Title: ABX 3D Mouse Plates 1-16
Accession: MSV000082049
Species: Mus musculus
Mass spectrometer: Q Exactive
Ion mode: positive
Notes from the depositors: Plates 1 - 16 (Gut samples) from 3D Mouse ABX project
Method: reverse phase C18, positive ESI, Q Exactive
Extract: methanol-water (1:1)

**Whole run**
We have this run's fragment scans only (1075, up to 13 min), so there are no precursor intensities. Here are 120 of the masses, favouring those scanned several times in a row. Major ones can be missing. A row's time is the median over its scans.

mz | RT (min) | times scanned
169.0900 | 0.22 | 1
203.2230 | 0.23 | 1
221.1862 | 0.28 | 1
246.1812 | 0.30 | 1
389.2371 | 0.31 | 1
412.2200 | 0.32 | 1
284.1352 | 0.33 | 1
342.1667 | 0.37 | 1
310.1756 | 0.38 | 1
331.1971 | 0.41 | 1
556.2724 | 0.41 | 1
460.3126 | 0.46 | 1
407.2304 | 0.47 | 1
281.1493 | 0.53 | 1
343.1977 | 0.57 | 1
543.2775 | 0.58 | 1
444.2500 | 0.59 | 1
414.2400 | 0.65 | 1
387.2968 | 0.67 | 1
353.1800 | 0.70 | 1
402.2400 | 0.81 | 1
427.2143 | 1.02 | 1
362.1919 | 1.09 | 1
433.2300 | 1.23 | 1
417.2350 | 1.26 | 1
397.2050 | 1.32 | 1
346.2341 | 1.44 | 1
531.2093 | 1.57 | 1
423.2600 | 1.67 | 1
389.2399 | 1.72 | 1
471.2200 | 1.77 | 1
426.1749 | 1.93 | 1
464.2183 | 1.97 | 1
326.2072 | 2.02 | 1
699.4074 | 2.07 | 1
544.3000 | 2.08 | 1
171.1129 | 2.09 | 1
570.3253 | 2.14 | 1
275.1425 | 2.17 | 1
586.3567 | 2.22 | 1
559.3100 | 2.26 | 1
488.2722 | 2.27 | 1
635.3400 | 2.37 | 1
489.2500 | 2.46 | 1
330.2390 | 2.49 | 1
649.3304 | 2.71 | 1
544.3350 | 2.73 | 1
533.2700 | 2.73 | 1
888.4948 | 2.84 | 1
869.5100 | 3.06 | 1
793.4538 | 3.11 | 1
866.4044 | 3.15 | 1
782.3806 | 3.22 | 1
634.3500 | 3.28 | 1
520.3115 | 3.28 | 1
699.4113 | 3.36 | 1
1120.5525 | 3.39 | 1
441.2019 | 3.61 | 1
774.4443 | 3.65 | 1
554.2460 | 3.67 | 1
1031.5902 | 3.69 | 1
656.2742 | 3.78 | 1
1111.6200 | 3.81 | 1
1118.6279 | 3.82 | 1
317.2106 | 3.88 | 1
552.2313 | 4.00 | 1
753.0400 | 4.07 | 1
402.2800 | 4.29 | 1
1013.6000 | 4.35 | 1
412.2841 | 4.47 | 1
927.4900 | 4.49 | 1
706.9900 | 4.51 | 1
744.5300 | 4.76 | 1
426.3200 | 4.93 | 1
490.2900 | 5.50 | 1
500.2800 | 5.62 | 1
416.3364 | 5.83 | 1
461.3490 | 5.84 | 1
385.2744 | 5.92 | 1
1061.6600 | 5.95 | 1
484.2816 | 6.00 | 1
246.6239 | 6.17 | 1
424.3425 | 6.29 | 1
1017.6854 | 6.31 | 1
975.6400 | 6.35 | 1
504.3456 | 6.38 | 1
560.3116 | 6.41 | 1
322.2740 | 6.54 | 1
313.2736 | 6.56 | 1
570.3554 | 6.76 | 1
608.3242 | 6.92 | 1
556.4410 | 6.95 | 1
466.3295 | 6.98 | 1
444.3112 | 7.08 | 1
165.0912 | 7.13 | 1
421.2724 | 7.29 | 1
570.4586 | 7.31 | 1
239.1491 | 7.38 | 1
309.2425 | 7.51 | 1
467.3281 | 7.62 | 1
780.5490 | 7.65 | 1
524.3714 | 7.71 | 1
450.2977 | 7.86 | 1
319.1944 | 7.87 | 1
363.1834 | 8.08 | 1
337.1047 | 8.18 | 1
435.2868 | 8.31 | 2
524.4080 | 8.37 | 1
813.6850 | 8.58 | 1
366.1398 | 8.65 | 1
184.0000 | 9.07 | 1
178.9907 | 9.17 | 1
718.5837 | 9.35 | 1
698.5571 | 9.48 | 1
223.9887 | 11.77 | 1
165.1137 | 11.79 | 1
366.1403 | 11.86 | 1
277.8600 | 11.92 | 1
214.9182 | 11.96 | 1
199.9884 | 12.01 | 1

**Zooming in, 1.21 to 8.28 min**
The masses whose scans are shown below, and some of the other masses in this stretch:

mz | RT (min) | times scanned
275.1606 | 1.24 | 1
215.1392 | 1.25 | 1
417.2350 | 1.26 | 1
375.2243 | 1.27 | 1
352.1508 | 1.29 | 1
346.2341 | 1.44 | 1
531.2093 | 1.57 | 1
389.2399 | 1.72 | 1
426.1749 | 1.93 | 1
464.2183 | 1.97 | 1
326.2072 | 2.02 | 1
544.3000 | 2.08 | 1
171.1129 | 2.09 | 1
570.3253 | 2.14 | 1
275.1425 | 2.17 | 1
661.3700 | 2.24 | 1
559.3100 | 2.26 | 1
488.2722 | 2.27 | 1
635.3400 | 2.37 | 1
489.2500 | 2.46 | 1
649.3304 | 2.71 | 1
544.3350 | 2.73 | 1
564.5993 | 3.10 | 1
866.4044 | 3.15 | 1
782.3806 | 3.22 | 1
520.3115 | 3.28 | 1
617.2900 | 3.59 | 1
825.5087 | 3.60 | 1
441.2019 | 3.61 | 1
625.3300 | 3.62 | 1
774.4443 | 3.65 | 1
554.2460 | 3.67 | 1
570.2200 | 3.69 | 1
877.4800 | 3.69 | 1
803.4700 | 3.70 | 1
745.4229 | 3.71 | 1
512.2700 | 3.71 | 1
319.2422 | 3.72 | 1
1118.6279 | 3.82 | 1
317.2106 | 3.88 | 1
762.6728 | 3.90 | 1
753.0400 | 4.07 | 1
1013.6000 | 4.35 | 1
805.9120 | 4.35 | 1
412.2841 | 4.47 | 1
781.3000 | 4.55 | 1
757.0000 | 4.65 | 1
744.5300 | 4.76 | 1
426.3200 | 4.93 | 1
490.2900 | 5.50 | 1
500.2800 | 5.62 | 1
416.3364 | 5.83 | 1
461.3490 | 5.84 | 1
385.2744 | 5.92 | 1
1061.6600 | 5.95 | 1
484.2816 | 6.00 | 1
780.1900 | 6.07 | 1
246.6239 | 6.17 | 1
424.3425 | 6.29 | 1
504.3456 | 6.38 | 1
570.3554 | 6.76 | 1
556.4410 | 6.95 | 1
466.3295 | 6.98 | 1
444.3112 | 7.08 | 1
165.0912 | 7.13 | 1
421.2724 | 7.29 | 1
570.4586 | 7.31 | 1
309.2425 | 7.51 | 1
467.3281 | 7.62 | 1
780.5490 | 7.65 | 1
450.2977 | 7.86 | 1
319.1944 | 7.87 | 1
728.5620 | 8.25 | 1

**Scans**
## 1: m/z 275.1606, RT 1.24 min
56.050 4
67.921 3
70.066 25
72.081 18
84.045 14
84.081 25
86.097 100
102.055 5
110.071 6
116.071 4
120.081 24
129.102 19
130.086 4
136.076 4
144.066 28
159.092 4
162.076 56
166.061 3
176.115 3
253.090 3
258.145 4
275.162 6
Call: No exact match. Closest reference: Leu-Glu, CC(C)CC(N)C(=O)NC(CCC(=O)O)C(=O)O ([M+H]+ 261.1445), shifted by +14.0157 (+CH2). Likely C12H22N2O5, observed as [M+H]+. Suggests one more CH2 (methylated form or homolog). Treat the relationship as a lead only.
Assigned peaks:
  70.066 = C4H8N+
  72.081 = C4H10N+
  84.045 = C4H6NO+ (C8H17NO4 lost)
  84.081 = C5H10N+ (C7H13NO5 lost)
  86.097 = C5H12N+ (C7H11NO5 lost)
  102.055 = C4H8NO2+ (C8H15NO3 lost)
  116.071 = C5H10NO2+ (C7H13NO3 lost)
  130.086 = C6H12NO2+ (C6H11NO3 lost)
  136.076 = C8H10NO+
  144.066 = C6H10NO3+ (C6H13NO2 lost)
  162.076 = C6H12NO4+ (C6H11NO lost)
  275.162 = precursor

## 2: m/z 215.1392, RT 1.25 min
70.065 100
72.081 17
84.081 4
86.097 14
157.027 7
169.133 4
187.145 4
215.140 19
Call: Neutral formula C10H18N2O3 ([M+H]+); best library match H-Pro-Val-OH, SMILES CC(C)C(NC(=O)C1CCCN1)C(=O)O. Belongs to Organic acids and derivatives / Carboxylic acids and derivatives.
Assigned peaks:
  70.065 = C4H8N+ pyrrolinium (proline/pyrrolidine immonium)
  72.081 = C4H10N+ valine immonium
  84.081 = C5H10N+ (C5H9NO3 lost)
  86.097 = C5H12N+ (C5H7NO3 lost)
  169.133 = C9H17N2O+ (CH2O2 lost)
  187.145 = C9H19N2O2+ (CO lost)
  215.140 = precursor

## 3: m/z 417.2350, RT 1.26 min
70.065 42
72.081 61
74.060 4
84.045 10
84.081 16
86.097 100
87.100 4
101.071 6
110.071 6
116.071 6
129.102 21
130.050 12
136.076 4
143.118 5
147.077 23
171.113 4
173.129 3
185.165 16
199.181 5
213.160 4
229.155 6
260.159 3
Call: Likely formula C18H32N4O7 ([M+H]+, ion C18H33N4O7+).
Assigned peaks:
  70.065 = C4H8N+
  72.081 = C4H10N+
  84.045 = C4H6NO+
  84.081 = C5H10N+
  86.097 = C5H12N+
  101.071 = C4H9N2O+
  110.071 = C5H8N3+
  116.071 = C5H10NO2+
  130.050 = C5H8NO3+
  136.076 = C8H10NO+
  143.118 = C7H15N2O+
  147.077 = C5H11N2O3+
  185.165 = C10H21N2O+
  199.181 = C11H23N2O+
  213.160 = C11H21N2O2+
  229.155 = C11H21N2O3+ (C7H12N2O4 lost)

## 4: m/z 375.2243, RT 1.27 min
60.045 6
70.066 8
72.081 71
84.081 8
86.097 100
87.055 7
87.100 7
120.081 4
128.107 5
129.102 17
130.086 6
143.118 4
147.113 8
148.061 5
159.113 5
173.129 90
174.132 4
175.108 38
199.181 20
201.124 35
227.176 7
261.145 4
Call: Likely formula C16H30N4O6 ([M+H]+, ion C16H31N4O6+). Class: Polypeptides.
Assigned peaks:
  60.045 = C2H6NO+
  70.066 = C4H8N+
  72.081 = C4H10N+
  84.081 = C5H10N+
  86.097 = C5H12N+
  87.055 = C3H7N2O+
  128.107 = C7H14NO+
  130.086 = C6H12NO2+
  147.113 = C6H15N2O2+
  148.061 = C5H10NO4+
  159.113 = C7H15N2O2+
  173.129 = C8H17N2O2+
  175.108 = C7H15N2O3+
  199.181 = C11H23N2O+ (C5H8N2O5 lost)
  201.124 = C9H17N2O3+ (C7H14N2O3 lost)
  227.176 = C12H23N2O2+ (C4H8N2O4 lost)

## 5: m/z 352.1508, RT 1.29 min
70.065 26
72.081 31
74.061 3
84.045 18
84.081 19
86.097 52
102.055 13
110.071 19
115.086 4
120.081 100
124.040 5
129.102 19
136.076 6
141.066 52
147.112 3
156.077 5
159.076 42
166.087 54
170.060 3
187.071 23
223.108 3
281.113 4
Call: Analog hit: Glu-Val-Phe | CC(C)C(NC(=O)C(N)CCC(=O)O)C(=O)NC(Cc1ccccc1)C(=O)O | [M+H]+ | delta -42.0470 | -C3H6. Formula C16H21N3O6, [M+H]+. The scaffold is a hypothesis.
Assigned peaks:
  70.065 = C4H8N+
  72.081 = C4H10N+
  74.061 = C3H8NO+
  84.045 = C4H6NO+
  84.081 = C5H10N+
  86.097 = C5H12N+
  102.055 = C4H8NO2+
  110.071 = C5H8N3+
  120.081 = C8H10N+
  124.040 = C6H6NO2+
  136.076 = C8H10NO+
  141.066 = C6H9N2O2+
  156.077 = C6H10N3O2+ (C10H12O4 lost)
  159.076 = C6H11N2O3+ (C10H11NO3 lost)
  166.087 = C9H12NO2+ (C7H10N2O4 lost)
  170.060 = C11H8NO+ (C5H14N2O5 lost)
  187.071 = C7H11N2O4+ (C9H11NO2 lost)
  223.108 = C11H15N2O3+ (C5H7NO3 lost)

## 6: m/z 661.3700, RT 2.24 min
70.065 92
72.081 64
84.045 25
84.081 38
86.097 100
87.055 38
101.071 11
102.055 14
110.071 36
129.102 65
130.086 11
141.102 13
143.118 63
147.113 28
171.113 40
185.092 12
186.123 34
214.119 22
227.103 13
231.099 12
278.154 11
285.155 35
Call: Likely formula C28H52N8O8S ([M+H]+, ion C28H53N8O8S+).
Assigned peaks:
  70.065 = C4H8N+
  72.081 = C4H10N+
  84.045 = C4H6NO+
  84.081 = C5H10N+
  86.097 = C5H12N+
  87.055 = C3H7N2O+
  101.071 = C4H9N2O+
  102.055 = C4H8NO2+
  110.071 = C5H8N3+
  130.086 = C6H12NO2+
  141.102 = C7H13N2O+
  143.118 = C7H15N2O+
  147.113 = C6H15N2O2+
  171.113 = C8H15N2O2+
  186.123 = C8H16N3O2+
  214.119 = C9H16N3O3+

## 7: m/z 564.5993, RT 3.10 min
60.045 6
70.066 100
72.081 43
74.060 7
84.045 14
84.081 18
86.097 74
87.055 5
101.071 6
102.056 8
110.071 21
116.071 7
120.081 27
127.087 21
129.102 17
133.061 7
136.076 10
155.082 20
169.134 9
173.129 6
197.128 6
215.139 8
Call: Small ions: 173.129 C8H17N2O2+, 169.134 C9H17N2O+, 155.082 C7H11N2O2+, 136.076 C8H10NO+, 127.087 C6H11N2O+, 120.081 C8H10N+, 116.071 C5H10NO2+, 110.071 C5H8N3+, 102.056 C4H8NO2+, 101.071 C4H9N2O+, 87.055 C3H7N2O+, 86.097 C5H12N+, 84.081 C5H10N+, 84.045 C4H6NO+, 74.060 C3H8NO+, 72.081 C4H10N+, 70.066 C4H8N+, 60.045 C2H6NO+. Often a marker: 120.081 (phenylalanine immonium), 110.071 (histidine immonium), 86.097 (leucine or isoleucine immonium); isomers are possible. No confident formula. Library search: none.

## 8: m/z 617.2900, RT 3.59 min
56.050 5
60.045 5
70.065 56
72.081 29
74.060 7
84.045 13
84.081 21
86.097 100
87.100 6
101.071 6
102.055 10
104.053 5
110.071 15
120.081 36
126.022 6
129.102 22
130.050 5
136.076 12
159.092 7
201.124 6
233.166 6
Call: Small ions: 159.092 C10H11N2+, 136.076 C8H10NO+, 120.081 C8H10N+, 110.071 C5H8N3+, 102.055 C4H8NO2+, 101.071 C4H9N2O+, 86.097 C5H12N+, 84.081 C5H10N+, 84.045 C4H6NO+, 74.060 C3H8NO+, 72.081 C4H10N+, 70.065 C4H8N+, 60.045 C2H6NO+. Often a marker: 120.081 (phenylalanine immonium), 110.071 (histidine immonium), 86.097 (leucine or isoleucine immonium); isomers are possible. No confident formula. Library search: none.

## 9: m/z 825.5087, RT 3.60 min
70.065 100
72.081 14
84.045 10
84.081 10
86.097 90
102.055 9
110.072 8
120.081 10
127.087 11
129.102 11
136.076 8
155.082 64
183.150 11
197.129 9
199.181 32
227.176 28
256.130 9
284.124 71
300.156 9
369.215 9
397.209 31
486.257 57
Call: Tentative composition C39H69N8O11+.
Assigned peaks:
  70.065 = C4H8N+
  72.081 = C4H10N+
  84.045 = C4H6NO+
  84.081 = C5H10N+
  86.097 = C5H12N+
  102.055 = C4H8NO2+
  110.072 = C5H8N3+
  120.081 = C8H10N+
  127.087 = C6H11N2O+
  136.076 = C8H10NO+
  155.082 = C7H11N2O2+
  183.150 = C10H19N2O+
  197.129 = C10H17N2O2+
  199.181 = C11H23N2O+
  227.176 = C12H23N2O2+
  284.124 = C12H18N3O5+
  300.156 = C13H22N3O5+
  486.257 = C21H36N5O8+

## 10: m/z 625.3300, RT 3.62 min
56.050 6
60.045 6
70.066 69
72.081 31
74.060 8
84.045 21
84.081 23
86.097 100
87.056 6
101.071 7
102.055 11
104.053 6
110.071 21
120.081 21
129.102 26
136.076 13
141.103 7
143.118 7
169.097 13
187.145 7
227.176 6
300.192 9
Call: Tentative composition C30H46N6NaO7+. Another ion of the same compound would help confirm this.
Assigned peaks:
  56.050 = C3H6N+
  60.045 = C2H6NO+
  70.066 = C4H8N+
  72.081 = C4H10N+
  74.060 = C3H8NO+
  84.045 = C4H6NO+
  84.081 = C5H10N+
  86.097 = C5H12N+
  87.056 = C3H7N2O+
  101.071 = C4H9N2O+
  102.055 = C4H8NO2+
  110.071 = C5H8N3+
  120.081 = C8H10N+
  136.076 = C8H10NO+
  141.103 = C7H13N2O+
  143.118 = C7H15N2O+
  169.097 = C8H13N2O2+
  187.145 = C9H19N2O2+
  227.176 = C12H23N2O2+
  300.192 = C14H26N3O4+

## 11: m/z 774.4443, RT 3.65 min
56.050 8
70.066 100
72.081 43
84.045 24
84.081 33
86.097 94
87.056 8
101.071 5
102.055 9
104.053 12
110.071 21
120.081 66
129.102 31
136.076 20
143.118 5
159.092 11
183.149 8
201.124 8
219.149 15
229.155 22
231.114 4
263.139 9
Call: Small ions: 159.092 C10H11N2+, 136.076 C8H10NO+, 120.081 C8H10N+, 110.071 C5H8N3+, 102.055 C4H8NO2+, 87.056 C3H7N2O+, 86.097 C5H12N+, 84.081 C5H10N+, 84.045 C4H6NO+, 72.081 C4H10N+, 70.066 C4H8N+, 56.050 C3H6N+. Often a marker: 136.076 (tyrosine immonium), 120.081 (phenylalanine immonium), 110.071 (histidine immonium); isomers are possible. No confident formula. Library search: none.

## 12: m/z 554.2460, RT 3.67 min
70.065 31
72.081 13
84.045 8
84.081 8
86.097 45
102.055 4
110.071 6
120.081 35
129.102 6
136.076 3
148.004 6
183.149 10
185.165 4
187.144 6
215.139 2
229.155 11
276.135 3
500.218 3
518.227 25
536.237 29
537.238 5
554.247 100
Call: Mass differences fit H2O to 536.237, 2 H2O to 518.227. Small ions: 136.076 C8H10NO+, 120.081 C8H10N+, 110.071 C5H8N3+, 102.055 C4H8NO2+, 86.097 C5H12N+, 84.081 C5H10N+, 84.045 C4H6NO+, 72.081 C4H10N+, 70.065 C4H8N+. Often a marker: 120.081 (phenylalanine immonium), 86.097 (leucine or isoleucine immonium), 84.081 (lysine or pipecolate immonium); isomers are possible. No confident formula. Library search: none.

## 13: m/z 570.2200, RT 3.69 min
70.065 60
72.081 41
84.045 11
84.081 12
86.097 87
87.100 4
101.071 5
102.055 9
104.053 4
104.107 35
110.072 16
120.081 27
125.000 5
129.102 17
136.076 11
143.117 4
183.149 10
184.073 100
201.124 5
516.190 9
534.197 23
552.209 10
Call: Mass differences fit H2O to 552.209. Small ions: 136.076 C8H10NO+, 120.081 C8H10N+, 110.072 C5H8N3+, 104.107 C5H14NO+, 102.055 C4H8NO2+, 101.071 C4H9N2O+, 86.097 C5H12N+, 84.081 C5H10N+, 84.045 C4H6NO+, 72.081 C4H10N+, 70.065 C4H8N+. Often a marker: 120.081 (phenylalanine immonium), 110.072 (histidine immonium), 104.107 (choline); isomers are possible. Formula candidates: C27H32N5O9+ 0.23. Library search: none.

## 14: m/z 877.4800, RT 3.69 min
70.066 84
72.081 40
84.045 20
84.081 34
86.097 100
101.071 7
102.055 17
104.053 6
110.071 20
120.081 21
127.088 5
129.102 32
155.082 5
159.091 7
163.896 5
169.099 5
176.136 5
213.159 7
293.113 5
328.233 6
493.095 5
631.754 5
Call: Tentatively Spinorphin, CC(C)CC(N)C(=O)NC(C(=O)NC(C(=O)NC(Cc1ccc(O)cc1)C(=O)N1CCCC1C(=O)NC(Cc1c[nH]c2ccccc12)C(=O)NC(C(=O)O)C(C)O)C(C)C)C(C)C or a related isomer (C45H64N8O10, [M+H]+). This scan alone may not settle the call.
Assigned peaks:
  70.066 = C4H8N+
  72.081 = C4H10N+
  84.045 = C4H6NO+
  84.081 = C5H10N+
  86.097 = C5H12N+
  101.071 = C4H9N2O+
  102.055 = C4H8NO2+
  110.071 = C5H8N3+
  120.081 = C8H10N+
  127.088 = C6H11N2O+
  155.082 = C7H11N2O2+
  159.091 = C10H11N2+
  213.159 = C11H21N2O2+
  293.113 = C14H17N2O5+

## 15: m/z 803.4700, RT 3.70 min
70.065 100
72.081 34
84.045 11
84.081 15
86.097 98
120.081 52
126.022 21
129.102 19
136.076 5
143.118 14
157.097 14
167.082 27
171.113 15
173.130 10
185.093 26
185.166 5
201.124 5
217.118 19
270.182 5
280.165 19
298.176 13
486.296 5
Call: Small ions: 171.113 C8H15N2O2+, 167.082 C8H11N2O2+, 157.097 C7H13N2O2+, 143.118 C7H15N2O+, 136.076 C8H10NO+, 120.081 C8H10N+, 86.097 C5H12N+, 84.081 C5H10N+, 84.045 C4H6NO+, 72.081 C4H10N+, 70.065 C4H8N+. Often a marker: 120.081 (phenylalanine immonium), 86.097 (leucine or isoleucine immonium), 70.065 (proline immonium); isomers are possible. No confident formula. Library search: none.

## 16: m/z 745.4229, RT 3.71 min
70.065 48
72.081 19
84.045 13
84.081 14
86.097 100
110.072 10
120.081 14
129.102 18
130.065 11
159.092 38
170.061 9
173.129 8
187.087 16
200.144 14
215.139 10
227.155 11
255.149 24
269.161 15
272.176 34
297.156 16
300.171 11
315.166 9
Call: Tentative composition C36H57N8O9+.
Assigned peaks:
  70.065 = C4H8N+
  72.081 = C4H10N+
  84.045 = C4H6NO+
  84.081 = C5H10N+
  86.097 = C5H12N+
  110.072 = C5H8N3+
  120.081 = C8H10N+
  130.065 = C9H8N+
  159.092 = C10H11N2+
  170.061 = C11H8NO+
  173.129 = C8H17N2O2+
  187.087 = C11H11N2O+
  200.144 = C14H18N+
  215.139 = C10H19N2O3+
  227.155 = C15H19N2+
  255.149 = C16H19N2O+
  272.176 = C16H22N3O+
  300.171 = C17H22N3O2+

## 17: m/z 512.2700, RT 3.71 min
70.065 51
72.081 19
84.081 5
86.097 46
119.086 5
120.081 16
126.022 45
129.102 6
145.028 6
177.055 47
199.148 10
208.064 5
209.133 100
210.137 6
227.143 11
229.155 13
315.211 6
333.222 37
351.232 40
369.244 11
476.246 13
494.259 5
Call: Likely formula C26H41NO7S ([M+H]+, ion C26H42NO7S+). Class: Steroids and steroid derivatives.
Assigned peaks:
  70.065 = C4H8N+
  72.081 = C4H10N+
  84.081 = C5H10N+
  86.097 = C5H12N+
  119.086 = C9H11+
  120.081 = C8H10N+
  126.022 = C2H8NO3S+
  145.028 = C9H5O2+
  177.055 = C10H9O3+
  199.148 = C15H19+
  208.064 = C7H14NO4S+
  209.133 = C16H17+
  227.143 = C16H19O+
  315.211 = C24H27+
  333.222 = C24H29O+
  351.232 = C24H31O2+
  369.244 = C24H33O3+
  476.246 = C26H38NO5S+ (2 H2O lost)
  494.259 = C26H40NO6S+ (H2O lost)
Possible structures for C26H41NO7S [M+H]+ (probability):
  0.11 CC(CCC(=O)NCCS(=O)(=O)O)C1CCC2C3C(O)CC4=CC(=O)CCC4(C)C3CC(O)C12C (in silico)
  0.89 something else

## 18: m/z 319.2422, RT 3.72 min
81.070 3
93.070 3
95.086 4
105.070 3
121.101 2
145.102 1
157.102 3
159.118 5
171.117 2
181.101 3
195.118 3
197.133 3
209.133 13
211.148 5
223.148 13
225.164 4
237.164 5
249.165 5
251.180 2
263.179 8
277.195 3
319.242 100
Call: Tentative composition C24H31+. The call may need more than this one scan.
Assigned peaks:
  81.070 = C6H9+
  93.070 = C7H9+
  95.086 = C7H11+
  105.070 = C8H9+
  121.101 = C9H13+ (C15H18 lost)
  145.102 = C11H13+ (C13H18 lost)
  157.102 = C12H13+ (C12H18 lost)
  159.118 = C12H15+ (C12H16 lost)
  171.117 = C13H15+ (C11H16 lost)
  181.101 = C14H13+ (C10H18 lost)
  195.118 = C15H15+ (C9H16 lost)
  197.133 = C15H17+ (C9H14 lost)
  209.133 = C16H17+ (C8H14 lost)
  211.148 = C16H19+ (C8H12 lost)
  223.148 = C17H19+ (C7H12 lost)
  225.164 = C17H21+ (C7H10 lost)
  237.164 = C18H21+ (C6H10 lost)
  251.180 = C19H23+ (C5H8 lost)
  263.179 = C20H23+ (C4H8 lost)
  277.195 = C21H25+ (C3H6 lost)
  319.242 = precursor

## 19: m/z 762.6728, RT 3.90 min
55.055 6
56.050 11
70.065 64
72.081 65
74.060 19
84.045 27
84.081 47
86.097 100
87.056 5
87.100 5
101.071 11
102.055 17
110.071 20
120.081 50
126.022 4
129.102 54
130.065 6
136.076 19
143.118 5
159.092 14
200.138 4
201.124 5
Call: Small ions: 159.092 C10H11N2+, 136.076 C8H10NO+, 130.065 C9H8N+, 120.081 C8H10N+, 110.071 C5H8N3+, 102.055 C4H8NO2+, 101.071 C4H9N2O+, 87.056 C3H7N2O+, 86.097 C5H12N+, 84.081 C5H10N+, 84.045 C4H6NO+, 74.060 C3H8NO+, 72.081 C4H10N+, 70.065 C4H8N+, 56.050 C3H6N+, 55.055 C4H7+. Often a marker: 136.076 (tyrosine immonium), 120.081 (phenylalanine immonium), 110.071 (histidine immonium); isomers are possible. No confident formula. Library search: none.

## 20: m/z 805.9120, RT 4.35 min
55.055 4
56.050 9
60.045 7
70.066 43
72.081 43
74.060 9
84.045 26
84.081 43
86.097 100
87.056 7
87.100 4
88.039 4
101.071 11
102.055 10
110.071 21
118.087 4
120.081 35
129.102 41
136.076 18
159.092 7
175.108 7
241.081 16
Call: Small ions: 159.092 C10H11N2+, 136.076 C8H10NO+, 120.081 C8H10N+, 110.071 C5H8N3+, 102.055 C4H8NO2+, 101.071 C4H9N2O+, 87.056 C3H7N2O+, 86.097 C5H12N+, 84.081 C5H10N+, 84.045 C4H6NO+, 74.060 C3H8NO+, 72.081 C4H10N+, 70.066 C4H8N+, 60.045 C2H6NO+, 56.050 C3H6N+. Often a marker: 136.076 (tyrosine immonium), 120.081 (phenylalanine immonium), 110.071 (histidine immonium); isomers are possible. No confident formula. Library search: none.

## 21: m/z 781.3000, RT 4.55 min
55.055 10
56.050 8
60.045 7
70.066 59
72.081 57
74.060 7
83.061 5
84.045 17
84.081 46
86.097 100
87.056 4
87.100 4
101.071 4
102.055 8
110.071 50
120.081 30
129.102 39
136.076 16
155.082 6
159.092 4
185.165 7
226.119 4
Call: Small ions: 155.082 C7H11N2O2+, 136.076 C8H10NO+, 120.081 C8H10N+, 110.071 C5H8N3+, 102.055 C4H8NO2+, 86.097 C5H12N+, 84.081 C5H10N+, 84.045 C4H6NO+, 74.060 C3H8NO+, 72.081 C4H10N+, 70.066 C4H8N+, 60.045 C2H6NO+, 56.050 C3H6N+, 55.055 C4H7+. Often a marker: 136.076 (tyrosine immonium), 120.081 (phenylalanine immonium), 110.071 (histidine immonium); isomers are possible. No confident formula. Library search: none.

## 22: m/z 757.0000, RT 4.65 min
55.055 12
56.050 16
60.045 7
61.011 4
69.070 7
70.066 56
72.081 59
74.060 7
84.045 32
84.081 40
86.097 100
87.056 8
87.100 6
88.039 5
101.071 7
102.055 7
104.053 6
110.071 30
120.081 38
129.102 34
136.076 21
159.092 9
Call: Small ions: 159.092 C10H11N2+, 136.076 C8H10NO+, 120.081 C8H10N+, 110.071 C5H8N3+, 102.055 C4H8NO2+, 101.071 C4H9N2O+, 87.056 C3H7N2O+, 86.097 C5H12N+, 84.081 C5H10N+, 84.045 C4H6NO+, 74.060 C3H8NO+, 72.081 C4H10N+, 70.066 C4H8N+, 69.070 C5H9+, 60.045 C2H6NO+, 56.050 C3H6N+, 55.055 C4H7+. Often a marker: 136.076 (tyrosine immonium), 120.081 (phenylalanine immonium), 110.071 (histidine immonium); isomers are possible. No confident formula. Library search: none.

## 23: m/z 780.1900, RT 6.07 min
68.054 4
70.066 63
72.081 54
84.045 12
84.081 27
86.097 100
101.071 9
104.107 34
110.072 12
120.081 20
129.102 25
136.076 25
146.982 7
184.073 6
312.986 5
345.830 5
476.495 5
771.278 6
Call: Small ions: 136.076 C8H10NO+, 120.081 C8H10N+, 110.072 C5H8N3+, 104.107 C5H14NO+, 101.071 C4H9N2O+, 86.097 C5H12N+, 84.081 C5H10N+, 84.045 C4H6NO+, 72.081 C4H10N+, 70.066 C4H8N+. Often a marker: 136.076 (tyrosine immonium), 120.081 (phenylalanine immonium), 104.107 (choline); isomers are possible. No confident formula. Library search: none.

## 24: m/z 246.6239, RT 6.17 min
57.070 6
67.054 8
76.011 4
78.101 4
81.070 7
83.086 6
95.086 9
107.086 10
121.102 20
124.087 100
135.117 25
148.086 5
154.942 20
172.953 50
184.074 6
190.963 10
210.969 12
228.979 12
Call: No confident formula. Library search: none.

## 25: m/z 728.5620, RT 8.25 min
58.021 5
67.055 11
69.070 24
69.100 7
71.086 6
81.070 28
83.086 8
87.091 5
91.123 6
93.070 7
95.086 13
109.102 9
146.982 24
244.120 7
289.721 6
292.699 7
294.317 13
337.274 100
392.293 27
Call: Likely formula C41H78NO7P ([M+H]+, ion C41H79NO7P+). This scan alone may not settle the call.
Assigned peaks:
  67.055 = C5H7+
  69.070 = C5H9+
  71.086 = C5H11+
  81.070 = C6H9+
  83.086 = C6H11+
  93.070 = C7H9+
  95.086 = C7H11+
  109.102 = C8H13+
  294.317 = C20H40N+
  337.274 = C21H37O3+
  392.293 = C20H43NO4P+

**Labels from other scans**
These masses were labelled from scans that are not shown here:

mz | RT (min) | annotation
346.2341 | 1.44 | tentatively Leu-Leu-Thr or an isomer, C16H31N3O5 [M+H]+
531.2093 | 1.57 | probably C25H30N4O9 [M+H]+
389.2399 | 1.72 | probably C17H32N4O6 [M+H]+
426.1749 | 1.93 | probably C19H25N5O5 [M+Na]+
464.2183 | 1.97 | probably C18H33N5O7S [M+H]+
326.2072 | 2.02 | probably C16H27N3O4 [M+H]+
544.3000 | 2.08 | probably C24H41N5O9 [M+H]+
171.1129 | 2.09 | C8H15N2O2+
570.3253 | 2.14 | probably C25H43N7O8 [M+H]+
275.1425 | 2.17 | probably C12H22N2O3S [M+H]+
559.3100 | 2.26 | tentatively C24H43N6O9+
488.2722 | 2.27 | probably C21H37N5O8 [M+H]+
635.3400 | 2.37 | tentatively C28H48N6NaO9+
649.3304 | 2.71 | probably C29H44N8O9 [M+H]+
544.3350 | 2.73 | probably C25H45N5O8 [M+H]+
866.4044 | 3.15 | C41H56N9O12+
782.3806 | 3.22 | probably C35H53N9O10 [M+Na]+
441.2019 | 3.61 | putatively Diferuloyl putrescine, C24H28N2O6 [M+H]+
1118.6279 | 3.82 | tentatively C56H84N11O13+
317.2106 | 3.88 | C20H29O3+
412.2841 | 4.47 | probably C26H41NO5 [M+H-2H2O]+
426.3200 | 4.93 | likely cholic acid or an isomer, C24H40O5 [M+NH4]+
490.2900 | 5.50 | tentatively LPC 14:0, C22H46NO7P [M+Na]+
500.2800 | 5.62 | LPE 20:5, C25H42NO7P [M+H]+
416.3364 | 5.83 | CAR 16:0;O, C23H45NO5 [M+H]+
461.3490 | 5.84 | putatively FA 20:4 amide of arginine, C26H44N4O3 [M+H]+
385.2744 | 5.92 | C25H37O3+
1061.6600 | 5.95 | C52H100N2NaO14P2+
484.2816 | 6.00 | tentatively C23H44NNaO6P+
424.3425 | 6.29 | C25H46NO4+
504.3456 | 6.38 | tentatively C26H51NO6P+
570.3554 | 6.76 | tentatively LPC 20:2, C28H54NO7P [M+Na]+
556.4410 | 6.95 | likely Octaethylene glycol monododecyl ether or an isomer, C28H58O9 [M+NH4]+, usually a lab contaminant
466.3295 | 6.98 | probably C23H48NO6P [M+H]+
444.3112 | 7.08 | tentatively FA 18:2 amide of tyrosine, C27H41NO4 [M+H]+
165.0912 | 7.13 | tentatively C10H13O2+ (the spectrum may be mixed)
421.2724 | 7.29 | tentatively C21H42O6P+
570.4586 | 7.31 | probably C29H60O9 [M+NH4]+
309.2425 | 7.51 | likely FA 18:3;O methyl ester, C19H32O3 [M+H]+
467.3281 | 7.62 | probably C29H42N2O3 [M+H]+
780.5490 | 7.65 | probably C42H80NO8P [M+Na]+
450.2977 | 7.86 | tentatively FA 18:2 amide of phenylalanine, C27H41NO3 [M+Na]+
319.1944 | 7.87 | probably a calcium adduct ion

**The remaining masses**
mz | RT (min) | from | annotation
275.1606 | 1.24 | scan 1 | probably C12H22N2O5 [M+H]+
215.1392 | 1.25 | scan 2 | putatively H-Pro-Val-OH, C10H18N2O3 [M+H]+
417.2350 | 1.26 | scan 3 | probably C18H32N4O7 [M+H]+
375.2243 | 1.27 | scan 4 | probably C16H30N4O6 [M+H]+
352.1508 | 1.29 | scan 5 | probably C16H21N3O6 [M+H]+
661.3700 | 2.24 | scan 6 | probably C28H52N8O8S [M+H]+
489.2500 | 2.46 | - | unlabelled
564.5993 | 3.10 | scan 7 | unlabelled
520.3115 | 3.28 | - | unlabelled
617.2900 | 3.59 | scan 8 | unlabelled
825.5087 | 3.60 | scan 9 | tentatively C39H69N8O11+
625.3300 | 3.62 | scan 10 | tentatively C30H46N6NaO7+
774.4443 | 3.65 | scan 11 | unlabelled
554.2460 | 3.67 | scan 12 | unlabelled
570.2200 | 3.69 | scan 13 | unlabelled
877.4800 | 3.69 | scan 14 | tentatively Spinorphin or an isomer, C45H64N8O10 [M+H]+
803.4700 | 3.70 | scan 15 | unlabelled
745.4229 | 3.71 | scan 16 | tentatively C36H57N8O9+
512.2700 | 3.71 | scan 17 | probably C26H41NO7S [M+H]+
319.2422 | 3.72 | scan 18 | tentatively C24H31+
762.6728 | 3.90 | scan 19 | unlabelled
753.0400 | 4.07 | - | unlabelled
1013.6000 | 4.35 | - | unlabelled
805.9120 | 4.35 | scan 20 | unlabelled
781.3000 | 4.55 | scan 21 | unlabelled
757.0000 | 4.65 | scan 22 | unlabelled
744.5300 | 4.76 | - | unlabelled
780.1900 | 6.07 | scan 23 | unlabelled
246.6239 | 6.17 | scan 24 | unlabelled
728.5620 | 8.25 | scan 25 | probably C41H78NO7P [M+H]+